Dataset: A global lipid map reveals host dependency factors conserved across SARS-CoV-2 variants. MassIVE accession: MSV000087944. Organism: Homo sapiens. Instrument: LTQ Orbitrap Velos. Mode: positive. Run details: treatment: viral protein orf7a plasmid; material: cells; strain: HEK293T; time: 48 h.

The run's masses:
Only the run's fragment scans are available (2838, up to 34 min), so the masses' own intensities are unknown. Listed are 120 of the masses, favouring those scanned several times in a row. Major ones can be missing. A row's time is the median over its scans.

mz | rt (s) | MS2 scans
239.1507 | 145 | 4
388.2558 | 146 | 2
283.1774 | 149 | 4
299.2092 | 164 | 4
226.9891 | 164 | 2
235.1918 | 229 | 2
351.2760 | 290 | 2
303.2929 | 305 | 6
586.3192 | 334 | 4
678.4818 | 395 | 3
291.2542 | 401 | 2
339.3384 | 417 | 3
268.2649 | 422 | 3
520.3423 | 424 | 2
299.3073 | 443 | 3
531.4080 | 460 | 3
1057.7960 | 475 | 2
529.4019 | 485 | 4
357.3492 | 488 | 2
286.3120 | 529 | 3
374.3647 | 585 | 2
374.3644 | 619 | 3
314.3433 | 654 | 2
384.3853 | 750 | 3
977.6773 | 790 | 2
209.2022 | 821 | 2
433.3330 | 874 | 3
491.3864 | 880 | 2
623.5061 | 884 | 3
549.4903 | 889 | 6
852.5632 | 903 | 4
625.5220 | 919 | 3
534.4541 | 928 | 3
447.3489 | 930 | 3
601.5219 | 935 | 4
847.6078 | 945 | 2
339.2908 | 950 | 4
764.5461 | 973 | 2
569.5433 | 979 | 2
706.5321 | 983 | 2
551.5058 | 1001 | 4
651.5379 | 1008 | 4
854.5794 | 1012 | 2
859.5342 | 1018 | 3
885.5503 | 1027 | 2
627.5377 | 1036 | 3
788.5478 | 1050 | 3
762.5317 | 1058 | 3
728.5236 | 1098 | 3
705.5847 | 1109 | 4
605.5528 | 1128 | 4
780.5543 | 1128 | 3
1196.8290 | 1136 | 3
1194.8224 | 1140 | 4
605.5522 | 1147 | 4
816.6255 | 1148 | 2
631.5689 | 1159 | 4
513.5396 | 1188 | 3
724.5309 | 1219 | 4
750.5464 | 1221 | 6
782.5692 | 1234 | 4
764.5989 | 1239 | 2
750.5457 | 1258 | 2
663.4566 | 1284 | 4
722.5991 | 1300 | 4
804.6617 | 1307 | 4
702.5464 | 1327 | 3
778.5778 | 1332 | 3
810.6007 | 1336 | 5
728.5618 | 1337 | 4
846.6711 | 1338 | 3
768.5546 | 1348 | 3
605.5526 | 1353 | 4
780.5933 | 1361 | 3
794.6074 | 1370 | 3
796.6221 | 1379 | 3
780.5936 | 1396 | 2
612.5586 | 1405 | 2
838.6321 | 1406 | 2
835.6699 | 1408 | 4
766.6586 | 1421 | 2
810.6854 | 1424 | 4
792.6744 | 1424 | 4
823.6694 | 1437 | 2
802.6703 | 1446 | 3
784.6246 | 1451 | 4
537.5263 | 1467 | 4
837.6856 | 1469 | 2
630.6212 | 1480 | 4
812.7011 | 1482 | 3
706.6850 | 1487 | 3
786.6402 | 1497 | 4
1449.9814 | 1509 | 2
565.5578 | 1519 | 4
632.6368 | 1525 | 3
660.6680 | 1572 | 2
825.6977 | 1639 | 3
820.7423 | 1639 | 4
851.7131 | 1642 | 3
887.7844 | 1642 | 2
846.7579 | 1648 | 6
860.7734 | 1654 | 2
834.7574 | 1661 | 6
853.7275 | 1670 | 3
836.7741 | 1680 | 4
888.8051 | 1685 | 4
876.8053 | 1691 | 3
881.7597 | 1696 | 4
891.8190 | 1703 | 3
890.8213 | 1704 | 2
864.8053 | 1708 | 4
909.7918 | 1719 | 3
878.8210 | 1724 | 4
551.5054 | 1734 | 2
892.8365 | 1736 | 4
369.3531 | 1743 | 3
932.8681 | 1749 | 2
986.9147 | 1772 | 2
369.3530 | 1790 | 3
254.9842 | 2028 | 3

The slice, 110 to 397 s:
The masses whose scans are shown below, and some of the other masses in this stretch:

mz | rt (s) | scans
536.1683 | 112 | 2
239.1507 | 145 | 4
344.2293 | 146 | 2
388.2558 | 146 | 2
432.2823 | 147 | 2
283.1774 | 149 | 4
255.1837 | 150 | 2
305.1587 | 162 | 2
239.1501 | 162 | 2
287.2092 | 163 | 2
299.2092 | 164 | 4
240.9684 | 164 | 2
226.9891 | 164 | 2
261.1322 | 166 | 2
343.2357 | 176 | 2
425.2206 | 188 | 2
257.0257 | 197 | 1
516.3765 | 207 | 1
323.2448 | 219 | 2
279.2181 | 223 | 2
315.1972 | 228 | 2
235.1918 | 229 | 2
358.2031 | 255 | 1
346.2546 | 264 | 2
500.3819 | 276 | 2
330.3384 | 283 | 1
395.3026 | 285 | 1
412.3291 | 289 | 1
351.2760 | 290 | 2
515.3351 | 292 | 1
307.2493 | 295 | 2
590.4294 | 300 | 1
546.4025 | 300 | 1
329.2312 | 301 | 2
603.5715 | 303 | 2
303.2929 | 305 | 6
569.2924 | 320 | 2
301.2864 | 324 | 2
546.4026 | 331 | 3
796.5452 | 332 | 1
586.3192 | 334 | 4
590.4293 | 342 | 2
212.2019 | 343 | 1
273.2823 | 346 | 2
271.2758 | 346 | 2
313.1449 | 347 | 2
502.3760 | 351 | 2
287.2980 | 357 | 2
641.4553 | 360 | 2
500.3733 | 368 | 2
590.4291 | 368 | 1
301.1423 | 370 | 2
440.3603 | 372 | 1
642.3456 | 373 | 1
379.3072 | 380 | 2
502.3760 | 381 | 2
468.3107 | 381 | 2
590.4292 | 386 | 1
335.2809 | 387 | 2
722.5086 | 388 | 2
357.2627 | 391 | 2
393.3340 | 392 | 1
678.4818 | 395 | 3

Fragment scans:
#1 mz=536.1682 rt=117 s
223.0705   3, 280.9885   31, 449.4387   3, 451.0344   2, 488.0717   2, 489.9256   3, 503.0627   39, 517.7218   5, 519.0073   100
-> Likely siloxane background ion. This scan alone may not settle the call. Estimated probability 0.93.

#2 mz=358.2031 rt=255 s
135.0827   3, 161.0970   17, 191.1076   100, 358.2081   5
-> Bisphenol A diglycidyl ether, CC(C)(c1ccc(OCC2CO2)cc1)c1ccc(OCC2CO2)cc1; C21H24O4, [M+NH4]+. No standard was run. Estimated probability 0.90. Likely class: Benzene and substituted derivatives.
Peak formulas, by exact mass:
- m/z 191.1076 C12H15O2+
- m/z 161.0970 C11H13O+
Chance of each structure for C21H24O4 [M+NH4]+:
- Bisphenol A diglycidyl ether, CC(C)(c1ccc(OCC2CO2)cc1)c1ccc(OCC2CO2)cc1 (0.90)
- something else (0.10)

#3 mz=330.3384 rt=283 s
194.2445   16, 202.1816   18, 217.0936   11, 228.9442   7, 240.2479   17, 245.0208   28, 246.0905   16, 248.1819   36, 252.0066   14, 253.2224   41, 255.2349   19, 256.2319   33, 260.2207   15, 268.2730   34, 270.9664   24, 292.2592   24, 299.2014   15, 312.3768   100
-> Best ion formula, uncertain: C20H44NO2+. Some main peaks are unassigned, so the spectrum may be mixed.

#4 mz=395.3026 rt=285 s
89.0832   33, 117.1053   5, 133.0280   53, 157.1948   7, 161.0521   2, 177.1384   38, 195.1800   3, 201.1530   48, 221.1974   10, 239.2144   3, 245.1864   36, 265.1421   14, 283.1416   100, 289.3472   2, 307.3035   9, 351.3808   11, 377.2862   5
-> Ion formula C20H43O7+; adduct and structure open. This scan alone may not settle the call. Some main peaks are unassigned, so the spectrum may be mixed.

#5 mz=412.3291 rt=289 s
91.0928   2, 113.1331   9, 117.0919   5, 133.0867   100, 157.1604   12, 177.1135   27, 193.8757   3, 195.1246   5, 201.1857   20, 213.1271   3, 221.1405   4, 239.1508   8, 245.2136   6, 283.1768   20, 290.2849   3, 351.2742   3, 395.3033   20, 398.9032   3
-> Tentatively CCCCCCCCOCCOCCOCCOCCOCCOCCO (C20H42O7, [M+NH4]+). Estimated probability 0.54. Likely class: Organooxygen compounds.
Peak formulas, by exact mass:
- m/z 395.3033 C20H43O7+
- m/z 283.1768 C12H27O7+
- m/z 239.1508 C10H23O6+
- m/z 201.1857 C12H25O2+
- m/z 195.1246 C8H19O5+
- m/z 177.1135 C8H17O4+
- m/z 157.1604 C10H21O+
- m/z 133.0867 C6H13O3+
- m/z 117.0919 C6H13O2+
- m/z 113.1331 C8H17+
Chance of each structure for C20H42O7 [M+NH4]+:
- CCCCCCCCOCCOCCOCCOCCOCCOCCO (0.54)
- something else (0.46)

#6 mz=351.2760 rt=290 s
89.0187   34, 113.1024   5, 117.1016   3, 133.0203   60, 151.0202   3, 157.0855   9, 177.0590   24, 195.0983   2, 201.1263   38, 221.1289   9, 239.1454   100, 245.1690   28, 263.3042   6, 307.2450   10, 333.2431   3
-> Ion formula C18H39O6+; adduct and structure open. This scan alone may not settle the call. Some main peaks are unassigned, so the spectrum may be mixed.

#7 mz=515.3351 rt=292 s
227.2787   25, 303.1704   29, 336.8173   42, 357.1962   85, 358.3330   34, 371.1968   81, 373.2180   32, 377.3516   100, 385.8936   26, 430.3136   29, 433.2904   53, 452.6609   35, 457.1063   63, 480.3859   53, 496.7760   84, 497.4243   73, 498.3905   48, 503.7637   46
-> Best ion formula, uncertain: C26H47N2O8+. This ion alone may not settle the call. Some main peaks are unassigned, so the spectrum may be mixed.

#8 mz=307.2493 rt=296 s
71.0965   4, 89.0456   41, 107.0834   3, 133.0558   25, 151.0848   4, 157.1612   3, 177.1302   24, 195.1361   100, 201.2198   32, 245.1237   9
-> Ion formula C16H35O5+; adduct and structure open. This scan alone may not settle the call. Some main peaks are unassigned, so the spectrum may be mixed.

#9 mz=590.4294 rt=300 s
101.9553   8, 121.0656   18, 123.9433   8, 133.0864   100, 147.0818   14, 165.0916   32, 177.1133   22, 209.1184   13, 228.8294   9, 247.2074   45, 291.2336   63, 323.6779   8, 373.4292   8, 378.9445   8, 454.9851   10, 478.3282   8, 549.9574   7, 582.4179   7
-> [M+NH4]+ of C31H56O9; a weak lead is CCCCCCCCCc1ccc(OCCOCCOCCOCCOCCOCCOCCOCCO)cc1 or something close to it. Estimated probability 0.52.
Peak formulas, by exact mass:
- m/z 291.2336 C19H31O2+
- m/z 247.2074 C17H27O+
- m/z 209.1184 C12H17O3+
- m/z 165.0916 C10H13O2+
- m/z 147.0818 C10H11O+
- m/z 121.0656 C8H9O+
Chance of each structure for C31H56O9 [M+NH4]+:
- CCCCCCCCCc1ccc(OCCOCCOCCOCCOCCOCCOCCOCCO)cc1 (0.29)
- CCC(C)CCC(CC)c1ccc(OCCOCCOCCOCCOCCOCCOCCOCCO)cc1 (0.04)
- CCCCCCC(C)(C)c1ccc(OCCOCCOCCOCCOCCOCCOCCOCCO)cc1 (0.04)
- CCCCC(CCCC)c1ccc(OCCOCCOCCOCCOCCOCCOCCOCCO)cc1 (0.03)
- something else (0.60)

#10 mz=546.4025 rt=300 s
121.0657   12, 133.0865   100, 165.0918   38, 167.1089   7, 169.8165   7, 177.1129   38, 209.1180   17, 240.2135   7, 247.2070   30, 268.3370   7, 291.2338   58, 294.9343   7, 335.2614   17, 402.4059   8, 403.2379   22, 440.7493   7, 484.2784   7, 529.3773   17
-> [M+NH4]+ of C29H52O8; a weak lead is CCCCCCCCCc1ccc(OCCOCCOCCOCCOCCOCCOCCO)cc1 or something close to it. Estimated probability 0.50.
Peak formulas, by exact mass:
- m/z 529.3773 C29H53O8+
- m/z 291.2338 C19H31O2+
- m/z 247.2070 C17H27O+
- m/z 209.1180 C12H17O3+
- m/z 165.0918 C10H13O2+
- m/z 121.0657 C8H9O+
Chance of each structure for C29H52O8 [M+NH4]+:
- CCCCCCCCCc1ccc(OCCOCCOCCOCCOCCOCCOCCO)cc1 (0.21)
- CCCCCCC(C)(C)c1ccc(OCCOCCOCCOCCOCCOCCOCCO)cc1 (0.17)
- something else (0.62)

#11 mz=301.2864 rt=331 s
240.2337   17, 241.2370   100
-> Best ion formula, uncertain: C17H37N2O2+. Some main peaks are unassigned, so the spectrum may be mixed.

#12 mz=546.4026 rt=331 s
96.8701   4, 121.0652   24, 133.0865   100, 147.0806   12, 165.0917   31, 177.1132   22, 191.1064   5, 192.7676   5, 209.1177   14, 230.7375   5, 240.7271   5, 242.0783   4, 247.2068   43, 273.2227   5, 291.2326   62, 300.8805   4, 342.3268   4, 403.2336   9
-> [M+NH4]+ of C29H52O8; a weak lead is CCCCCCCCCc1ccc(OCCOCCOCCOCCOCCOCCOCCO)cc1 or something close to it. Estimated probability 0.51.
Peak formulas, by exact mass:
- m/z 403.2336 C20H35O8+
- m/z 291.2326 C19H31O2+
- m/z 273.2227 C19H29O+
- m/z 247.2068 C17H27O+
- m/z 209.1177 C12H17O3+
- m/z 165.0917 C10H13O2+
- m/z 147.0806 C10H11O+
- m/z 121.0652 C8H9O+
Chance of each structure for C29H52O8 [M+NH4]+:
- CCCCCCCCCc1ccc(OCCOCCOCCOCCOCCOCCOCCO)cc1 (0.21)
- CCCCCCC(C)(C)c1ccc(OCCOCCOCCOCCOCCOCCOCCO)cc1 (0.17)
- something else (0.62)

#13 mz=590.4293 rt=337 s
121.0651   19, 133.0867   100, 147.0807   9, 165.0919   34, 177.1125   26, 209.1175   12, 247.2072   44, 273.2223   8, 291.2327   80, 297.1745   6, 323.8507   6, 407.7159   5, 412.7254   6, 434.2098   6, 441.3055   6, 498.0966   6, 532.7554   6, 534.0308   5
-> [M+NH4]+ of C31H56O9; a weak lead is CCCCCCCCCc1ccc(OCCOCCOCCOCCOCCOCCOCCOCCO)cc1 or something close to it. Estimated probability 0.52.
Peak formulas, by exact mass:
- m/z 291.2327 C19H31O2+
- m/z 273.2223 C19H29O+
- m/z 247.2072 C17H27O+
- m/z 209.1175 C12H17O3+
- m/z 165.0919 C10H13O2+
- m/z 147.0807 C10H11O+
- m/z 121.0651 C8H9O+
Chance of each structure for C31H56O9 [M+NH4]+:
- CCCCCCCCCc1ccc(OCCOCCOCCOCCOCCOCCOCCOCCO)cc1 (0.29)
- CCC(C)CCC(CC)c1ccc(OCCOCCOCCOCCOCCOCCOCCOCCO)cc1 (0.04)
- CCCCCCC(C)(C)c1ccc(OCCOCCOCCOCCOCCOCCOCCOCCO)cc1 (0.04)
- CCCCC(CCCC)c1ccc(OCCOCCOCCOCCOCCOCCOCCOCCO)cc1 (0.03)
- something else (0.60)

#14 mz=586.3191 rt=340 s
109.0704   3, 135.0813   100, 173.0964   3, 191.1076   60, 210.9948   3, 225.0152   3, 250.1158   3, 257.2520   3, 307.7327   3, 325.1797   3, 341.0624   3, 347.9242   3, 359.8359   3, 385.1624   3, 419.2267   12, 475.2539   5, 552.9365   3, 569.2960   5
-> Tentatively CC(C)(c1ccc(O)cc1)c1ccc(OCC(O)COc2ccc(C(C)(C)c3ccc(OCC4CO4)cc3)cc2)cc1 (C36H40O6, [M+NH4]+). Estimated probability 0.52. Likely class: Benzene and substituted derivatives. This scan alone may not settle the call.
Peak formulas, by exact mass:
- m/z 419.2267 C30H29NO+•
- m/z 191.1076 C12H15O2+
- m/z 135.0813 C9H11O+
Chance of each structure for C36H40O6 [M+NH4]+:
- CC(C)(c1ccc(O)cc1)c1ccc(OCC(O)COc2ccc(C(C)(C)c3ccc(OCC4CO4)cc3)cc2)cc1 (0.52)
- CC1(C)c2ccc(cc2)OCC(O)COc2ccc(cc2)C(C)(C)c2ccc(cc2)OCC(O)COc2ccc1cc2 (0.11)
- something else (0.37)

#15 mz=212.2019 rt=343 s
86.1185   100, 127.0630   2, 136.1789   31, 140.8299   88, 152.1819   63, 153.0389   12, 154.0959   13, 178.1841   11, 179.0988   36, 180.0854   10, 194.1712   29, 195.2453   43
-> Best ion formula, uncertain: C13H26NO+. Some main peaks are unassigned, so the spectrum may be mixed.

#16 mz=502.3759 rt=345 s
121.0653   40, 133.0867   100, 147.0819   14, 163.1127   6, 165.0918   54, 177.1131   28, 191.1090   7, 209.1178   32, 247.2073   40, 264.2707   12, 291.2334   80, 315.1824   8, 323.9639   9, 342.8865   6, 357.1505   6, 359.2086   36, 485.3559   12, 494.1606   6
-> [M+NH4]+ of C27H48O7; a weak lead is CCCCCCCCCc1ccc(OCCOCCOCCOCCOCCOCCO)cc1 or something close to it. Estimated probability 0.51. Likely class: Benzene and substituted derivatives.
Peak formulas, by exact mass:
- m/z 359.2086 C18H31O7+
- m/z 315.1824 C16H27O6+
- m/z 264.2707 C18H34N+
- m/z 247.2073 C17H27O+
- m/z 209.1178 C12H17O3+
- m/z 165.0918 C10H13O2+
- m/z 163.1127 C11H15O+
- m/z 147.0819 C10H11O+
- m/z 121.0653 C8H9O+
Chance of each structure for C27H48O7 [M+NH4]+:
- CCCCCCCCCc1ccc(OCCOCCOCCOCCOCCOCCO)cc1 (0.37)
- CCCCCCC(C)(C)c1ccc(OCCOCCOCCOCCOCCOCCO)cc1 (0.29)
- CCC(C)CCC(CC)c1ccc(OCCOCCOCCOCCOCCOCCO)cc1 (0.04)
- something else (0.30)

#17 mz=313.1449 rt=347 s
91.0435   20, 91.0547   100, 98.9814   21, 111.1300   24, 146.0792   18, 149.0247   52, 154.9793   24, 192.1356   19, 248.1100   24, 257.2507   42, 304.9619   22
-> [M+H]+ of C19H20O4; a weak lead is Benzyl butyl phthalate, CCCCOC(=O)c1ccccc1C(=O)OCc1ccccc1 or something close to it.

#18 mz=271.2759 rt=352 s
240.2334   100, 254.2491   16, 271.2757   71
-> [M+H]+ of C16H34N2O; a weak lead is N-[3-(methylamino)propyl]dodecanamide, CCCCCCCCCCCC(=O)NCCCNC or something close to it. Estimated probability 0.67.
Peak formulas, by exact mass:
- m/z 271.2757 C16H35N2O+ (precursor)
- m/z 254.2491 C16H32NO+
- m/z 240.2334 C15H30NO+

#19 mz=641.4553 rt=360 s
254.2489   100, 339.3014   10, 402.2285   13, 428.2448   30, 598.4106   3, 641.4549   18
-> Best ion formula, uncertain: C38H61N2O6+. Estimated probability 0.50.
Peak formulas, by exact mass:
- m/z 641.4549 C38H61N2O6+ (precursor)
- m/z 428.2448 C25H34NO5+
- m/z 402.2285 C23H32NO5+
- m/z 339.3014 C20H39N2O2+
- m/z 254.2489 C16H32NO+
Chance of each structure for C38H60N2O6 [M+H]+:
- COc1ccc(CN2CCN(C(=O)CCC(C)C3CCC4C5C(O)CC6CC(O)CCC6(C)C5CCC34C)CC2)c(OC)c1OC (0.12)
- something else (0.88)

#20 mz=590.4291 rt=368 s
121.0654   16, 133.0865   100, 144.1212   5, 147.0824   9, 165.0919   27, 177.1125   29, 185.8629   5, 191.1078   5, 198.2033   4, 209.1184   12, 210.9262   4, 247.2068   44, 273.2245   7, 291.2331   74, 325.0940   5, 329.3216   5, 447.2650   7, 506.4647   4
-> [M+NH4]+ of C31H56O9; a weak lead is CCCCCCCCCc1ccc(OCCOCCOCCOCCOCCOCCOCCOCCO)cc1 or something close to it. Estimated probability 0.52.
Peak formulas, by exact mass:
- m/z 291.2331 C19H31O2+
- m/z 247.2068 C17H27O+
- m/z 209.1184 C12H17O3+
- m/z 191.1078 C12H15O2+
- m/z 165.0919 C10H13O2+
- m/z 121.0654 C8H9O+
Chance of each structure for C31H56O9 [M+NH4]+:
- CCCCCCCCCc1ccc(OCCOCCOCCOCCOCCOCCOCCOCCO)cc1 (0.29)
- CCC(C)CCC(CC)c1ccc(OCCOCCOCCOCCOCCOCCOCCOCCO)cc1 (0.04)
- CCCCCCC(C)(C)c1ccc(OCCOCCOCCOCCOCCOCCOCCOCCO)cc1 (0.04)
- CCCCC(CCCC)c1ccc(OCCOCCOCCOCCOCCOCCOCCOCCO)cc1 (0.03)
- something else (0.60)

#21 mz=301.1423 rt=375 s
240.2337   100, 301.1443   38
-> Best ion formula, uncertain: C16H22NaO4+.

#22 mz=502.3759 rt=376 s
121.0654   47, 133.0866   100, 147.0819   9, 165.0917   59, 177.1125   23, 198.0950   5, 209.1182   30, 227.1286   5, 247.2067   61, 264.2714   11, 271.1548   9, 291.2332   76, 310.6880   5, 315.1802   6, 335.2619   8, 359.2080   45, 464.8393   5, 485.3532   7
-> [M+NH4]+ of C27H48O7; a weak lead is CCCCCCCCCc1ccc(OCCOCCOCCOCCOCCOCCO)cc1 or something close to it. Estimated probability 0.51. Likely class: Benzene and substituted derivatives.
Peak formulas, by exact mass:
- m/z 359.2080 C18H31O7+
- m/z 271.1548 C14H23O5+
- m/z 247.2067 C17H27O+
- m/z 227.1286 C12H19O4+
- m/z 209.1182 C12H17O3+
- m/z 165.0917 C10H13O2+
- m/z 147.0819 C10H11O+
- m/z 121.0654 C8H9O+
Chance of each structure for C27H48O7 [M+NH4]+:
- CCCCCCCCCc1ccc(OCCOCCOCCOCCOCCOCCO)cc1 (0.37)
- CCCCCCC(C)(C)c1ccc(OCCOCCOCCOCCOCCOCCO)cc1 (0.29)
- CCC(C)CCC(CC)c1ccc(OCCOCCOCCOCCOCCOCCO)cc1 (0.04)
- something else (0.30)

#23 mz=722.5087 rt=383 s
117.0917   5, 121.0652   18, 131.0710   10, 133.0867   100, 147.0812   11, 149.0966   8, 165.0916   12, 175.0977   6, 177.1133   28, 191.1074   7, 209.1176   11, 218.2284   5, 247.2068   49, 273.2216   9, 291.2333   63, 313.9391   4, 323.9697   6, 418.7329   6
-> [M+NH4]+ of C37H68O12; a weak lead is CCCCCCCCCc1ccc(OCCOCCOCCOCCOCCOCCOCCOCCOCCOCCOCCO)cc1 or something close to it. Estimated probability 0.52. Likely class: Phenol ethers.
Peak formulas, by exact mass:
- m/z 291.2333 C19H31O2+
- m/z 273.2216 C19H29O+
- m/z 247.2068 C17H27O+
- m/z 209.1176 C12H17O3+
- m/z 191.1074 C12H15O2+
- m/z 177.1133 C8H17O4+
- m/z 175.0977 C8H15O4+
- m/z 165.0916 C10H13O2+
- m/z 149.0966 C10H13O+
- m/z 147.0812 C10H11O+
- m/z 133.0867 C6H13O3+
- m/z 131.0710 C6H11O3+
- m/z 121.0652 C8H9O+
- m/z 117.0917 C6H13O2+
Chance of each structure for C37H68O12 [M+NH4]+:
- CCCCCCCCCc1ccc(OCCOCCOCCOCCOCCOCCOCCOCCOCCOCCOCCO)cc1 (0.39)
- CCCCCCC(C)(C)c1ccc(OCCOCCOCCOCCOCCOCCOCCOCCOCCOCCOCCO)cc1 (0.05)
- CCC(C)CCC(CC)c1ccc(OCCOCCOCCOCCOCCOCCOCCOCCOCCOCCOCCO)cc1 (0.05)
- CCCCCC(C)(CC)c1ccc(OCCOCCOCCOCCOCCOCCOCCOCCOCCOCCOCCO)cc1 (0.04)
- something else (0.47)

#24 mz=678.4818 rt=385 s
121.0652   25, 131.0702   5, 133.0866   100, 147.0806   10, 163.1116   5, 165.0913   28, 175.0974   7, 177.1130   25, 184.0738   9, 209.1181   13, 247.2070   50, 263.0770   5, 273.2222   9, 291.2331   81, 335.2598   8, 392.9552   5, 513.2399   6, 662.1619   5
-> [M+NH4]+ of C35H64O11; a weak lead is CCCCCCCCCc1ccc(OCCOCCOCCOCCOCCOCCOCCOCCOCCOCCO)cc1 or something close to it. Estimated probability 0.52. Likely class: Phenol ethers.
Peak formulas, by exact mass:
- m/z 335.2598 C21H35O3+
- m/z 291.2331 C19H31O2+
- m/z 273.2222 C19H29O+
- m/z 263.0770 C10H15O8+
- m/z 247.2070 C17H27O+
- m/z 209.1181 C12H17O3+
- m/z 177.1130 C8H17O4+
- m/z 175.0974 C8H15O4+
- m/z 165.0913 C10H13O2+
- m/z 163.1116 C11H15O+
- m/z 147.0806 C10H11O+
- m/z 133.0866 C6H13O3+
- m/z 131.0702 C6H11O3+
- m/z 121.0652 C8H9O+
Chance of each structure for C35H64O11 [M+NH4]+:
- CCCCCCCCCc1ccc(OCCOCCOCCOCCOCCOCCOCCOCCOCCOCCO)cc1 (0.34)
- CC(C)CC(C)CC(C)c1ccc(OCCOCCOCCOCCOCCOCCOCCOCCOCCOCCO)cc1 (0.06)
- CCC(C)CCC(CC)c1ccc(OCCOCCOCCOCCOCCOCCOCCOCCOCCOCCO)cc1 (0.06)
- CCCCCCC(C)(C)c1ccc(OCCOCCOCCOCCOCCOCCOCCOCCOCCOCCO)cc1 (0.04)
- CC(C)CCCCCCc1ccc(OCCOCCOCCOCCOCCOCCOCCOCCOCCOCCO)cc1 (0.03)
- something else (0.47)

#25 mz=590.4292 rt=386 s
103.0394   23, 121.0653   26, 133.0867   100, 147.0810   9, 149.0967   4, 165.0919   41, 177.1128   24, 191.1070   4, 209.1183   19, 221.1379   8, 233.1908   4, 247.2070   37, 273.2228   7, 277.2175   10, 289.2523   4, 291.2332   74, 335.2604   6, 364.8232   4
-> [M+NH4]+ of C31H56O9; a weak lead is CCCCCCCCCc1ccc(OCCOCCOCCOCCOCCOCCOCCOCCO)cc1 or something close to it. Estimated probability 0.52.
Peak formulas, by exact mass:
- m/z 291.2332 C19H31O2+
- m/z 277.2175 C18H29O2+
- m/z 273.2228 C19H29O+
- m/z 247.2070 C17H27O+
- m/z 209.1183 C12H17O3+
- m/z 165.0919 C10H13O2+
- m/z 149.0967 C10H13O+
- m/z 147.0810 C10H11O+
- m/z 121.0653 C8H9O+
- m/z 103.0394 C4H7O3+
Chance of each structure for C31H56O9 [M+NH4]+:
- CCCCCCCCCc1ccc(OCCOCCOCCOCCOCCOCCOCCOCCO)cc1 (0.29)
- CCC(C)CCC(CC)c1ccc(OCCOCCOCCOCCOCCOCCOCCOCCO)cc1 (0.04)
- CCCCCCC(C)(C)c1ccc(OCCOCCOCCOCCOCCOCCOCCOCCO)cc1 (0.04)
- CCCCC(CCCC)c1ccc(OCCOCCOCCOCCOCCOCCOCCOCCO)cc1 (0.03)
- something else (0.60)

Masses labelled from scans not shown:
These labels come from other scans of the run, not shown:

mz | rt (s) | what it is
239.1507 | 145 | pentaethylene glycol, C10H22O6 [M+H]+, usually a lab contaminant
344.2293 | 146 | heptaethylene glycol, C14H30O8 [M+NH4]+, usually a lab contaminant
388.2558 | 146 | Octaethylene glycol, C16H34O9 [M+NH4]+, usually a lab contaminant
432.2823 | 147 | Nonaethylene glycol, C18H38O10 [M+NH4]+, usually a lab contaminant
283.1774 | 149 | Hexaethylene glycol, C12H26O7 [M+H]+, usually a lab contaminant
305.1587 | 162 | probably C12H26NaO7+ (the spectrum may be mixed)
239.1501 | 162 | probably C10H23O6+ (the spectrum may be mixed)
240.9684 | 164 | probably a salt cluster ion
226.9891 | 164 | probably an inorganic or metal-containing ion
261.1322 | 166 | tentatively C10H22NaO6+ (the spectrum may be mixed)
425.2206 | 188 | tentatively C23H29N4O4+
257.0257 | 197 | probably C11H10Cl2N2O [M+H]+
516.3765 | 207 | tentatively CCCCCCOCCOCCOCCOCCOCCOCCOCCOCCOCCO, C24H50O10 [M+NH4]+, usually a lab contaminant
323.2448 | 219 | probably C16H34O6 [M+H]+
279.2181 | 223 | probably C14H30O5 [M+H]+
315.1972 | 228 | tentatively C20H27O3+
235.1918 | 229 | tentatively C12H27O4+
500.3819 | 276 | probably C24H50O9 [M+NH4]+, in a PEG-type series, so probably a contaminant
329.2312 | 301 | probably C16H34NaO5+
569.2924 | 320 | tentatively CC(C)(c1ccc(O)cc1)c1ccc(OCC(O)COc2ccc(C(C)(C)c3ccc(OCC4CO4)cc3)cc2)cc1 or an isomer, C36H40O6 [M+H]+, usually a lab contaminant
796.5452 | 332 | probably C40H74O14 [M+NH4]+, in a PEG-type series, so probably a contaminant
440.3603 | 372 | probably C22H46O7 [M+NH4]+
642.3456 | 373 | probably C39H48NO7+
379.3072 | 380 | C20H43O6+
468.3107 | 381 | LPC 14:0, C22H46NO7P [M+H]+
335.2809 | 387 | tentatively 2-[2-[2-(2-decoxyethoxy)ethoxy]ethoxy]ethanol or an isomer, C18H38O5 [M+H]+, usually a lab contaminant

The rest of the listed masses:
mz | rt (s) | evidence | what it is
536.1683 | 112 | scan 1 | probably a siloxane background ion
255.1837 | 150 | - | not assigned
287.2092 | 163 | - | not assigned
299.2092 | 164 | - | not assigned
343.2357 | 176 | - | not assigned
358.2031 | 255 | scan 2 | Bisphenol A diglycidyl ether, C21H24O4 [M+NH4]+, usually a lab contaminant
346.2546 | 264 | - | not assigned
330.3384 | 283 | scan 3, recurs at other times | tentatively C20H44NO2+ (the spectrum may be mixed) (perhaps background, or a peak's tail)
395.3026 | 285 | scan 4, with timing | probably [M+H]+ of the molecule that gives 412.3291 (tentatively CCCCCCCCOCCOCCOCCOCCOCCOCCO), usually a lab contaminant
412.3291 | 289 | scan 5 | tentatively CCCCCCCCOCCOCCOCCOCCOCCOCCO, C20H42O7 [M+NH4]+, usually a lab contaminant
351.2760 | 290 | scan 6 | probably C18H39O6+ (the spectrum may be mixed)
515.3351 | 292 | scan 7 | tentatively C26H47N2O8+ (the spectrum may be mixed)
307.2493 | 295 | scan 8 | probably C16H35O5+ (the spectrum may be mixed)
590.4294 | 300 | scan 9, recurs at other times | tentatively CCCCCCCCCc1ccc(OCCOCCOCCOCCOCCOCCOCCOCCO)cc1 or an isomer, C31H56O9 [M+NH4]+, usually a lab contaminant (perhaps background, or a peak's tail)
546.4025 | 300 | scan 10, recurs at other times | tentatively CCCCCCCCCc1ccc(OCCOCCOCCOCCOCCOCCOCCO)cc1 or an isomer, C29H52O8 [M+NH4]+, usually a lab contaminant (perhaps background, or a peak's tail)
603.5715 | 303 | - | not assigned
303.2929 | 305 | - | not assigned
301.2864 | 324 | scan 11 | tentatively C17H37N2O2+ (the spectrum may be mixed)
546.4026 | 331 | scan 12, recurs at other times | tentatively CCCCCCCCCc1ccc(OCCOCCOCCOCCOCCOCCOCCO)cc1 or an isomer, C29H52O8 [M+NH4]+, usually a lab contaminant (perhaps background, or a peak's tail)
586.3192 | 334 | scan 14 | tentatively CC(C)(c1ccc(O)cc1)c1ccc(OCC(O)COc2ccc(C(C)(C)c3ccc(OCC4CO4)cc3)cc2)cc1, C36H40O6 [M+NH4]+, usually a lab contaminant
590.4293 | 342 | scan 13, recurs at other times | tentatively CCCCCCCCCc1ccc(OCCOCCOCCOCCOCCOCCOCCOCCO)cc1 or an isomer, C31H56O9 [M+NH4]+, usually a lab contaminant (perhaps background, or a peak's tail)
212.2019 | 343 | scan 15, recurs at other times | tentatively C13H26NO+ (the spectrum may be mixed) (perhaps background, or a peak's tail)
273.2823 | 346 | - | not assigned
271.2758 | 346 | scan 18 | tentatively N-[3-(methylamino)propyl]dodecanamide or an isomer, C16H34N2O [M+H]+, usually a lab contaminant
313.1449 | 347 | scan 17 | tentatively Benzyl butyl phthalate or an isomer, C19H20O4 [M+H]+, usually a lab contaminant
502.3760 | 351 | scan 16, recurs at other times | tentatively CCCCCCCCCc1ccc(OCCOCCOCCOCCOCCOCCO)cc1 or an isomer, C27H48O7 [M+NH4]+, usually a lab contaminant (perhaps background, or a peak's tail)
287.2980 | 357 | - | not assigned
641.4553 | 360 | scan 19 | tentatively C38H61N2O6+
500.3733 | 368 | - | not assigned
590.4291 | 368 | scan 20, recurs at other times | tentatively CCCCCCCCCc1ccc(OCCOCCOCCOCCOCCOCCOCCOCCO)cc1 or an isomer, C31H56O9 [M+NH4]+, usually a lab contaminant (perhaps background, or a peak's tail)
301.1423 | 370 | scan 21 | tentatively C16H22NaO4+
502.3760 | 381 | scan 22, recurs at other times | tentatively CCCCCCCCCc1ccc(OCCOCCOCCOCCOCCOCCO)cc1 or an isomer, C27H48O7 [M+NH4]+, usually a lab contaminant (perhaps background, or a peak's tail)
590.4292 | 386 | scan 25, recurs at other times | tentatively CCCCCCCCCc1ccc(OCCOCCOCCOCCOCCOCCOCCOCCO)cc1 or an isomer, C31H56O9 [M+NH4]+, usually a lab contaminant (perhaps background, or a peak's tail)
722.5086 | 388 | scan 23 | tentatively CCCCCCCCCc1ccc(OCCOCCOCCOCCOCCOCCOCCOCCOCCOCCOCCO)cc1 or an isomer, C37H68O12 [M+NH4]+, usually a lab contaminant
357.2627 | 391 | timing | probably [M+Na]+ of the molecule that gives 335.2809 (C18H38O5), usually a lab contaminant
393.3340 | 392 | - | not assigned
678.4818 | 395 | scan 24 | tentatively CCCCCCCCCc1ccc(OCCOCCOCCOCCOCCOCCOCCOCCOCCOCCO)cc1 or an isomer, C35H64O11 [M+NH4]+, usually a lab contaminant

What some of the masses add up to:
- At 289 s, 2 masses probably come from one molecule, tentatively CCCCCCCCOCCOCCOCCOCCOCCOCCO (C20H42O7), usually a lab contaminant: 412.3291 [M+NH4]+ and 395.3026 [M+H]+.
- At 387 s, 2 masses probably come from one molecule, tentatively 2-[2-[2-(2-decoxyethoxy)ethoxy]ethoxy]ethanol or an isomer (C18H38O5), usually a lab contaminant: 335.2809 [M+H]+ and 357.2627 [M+Na]+.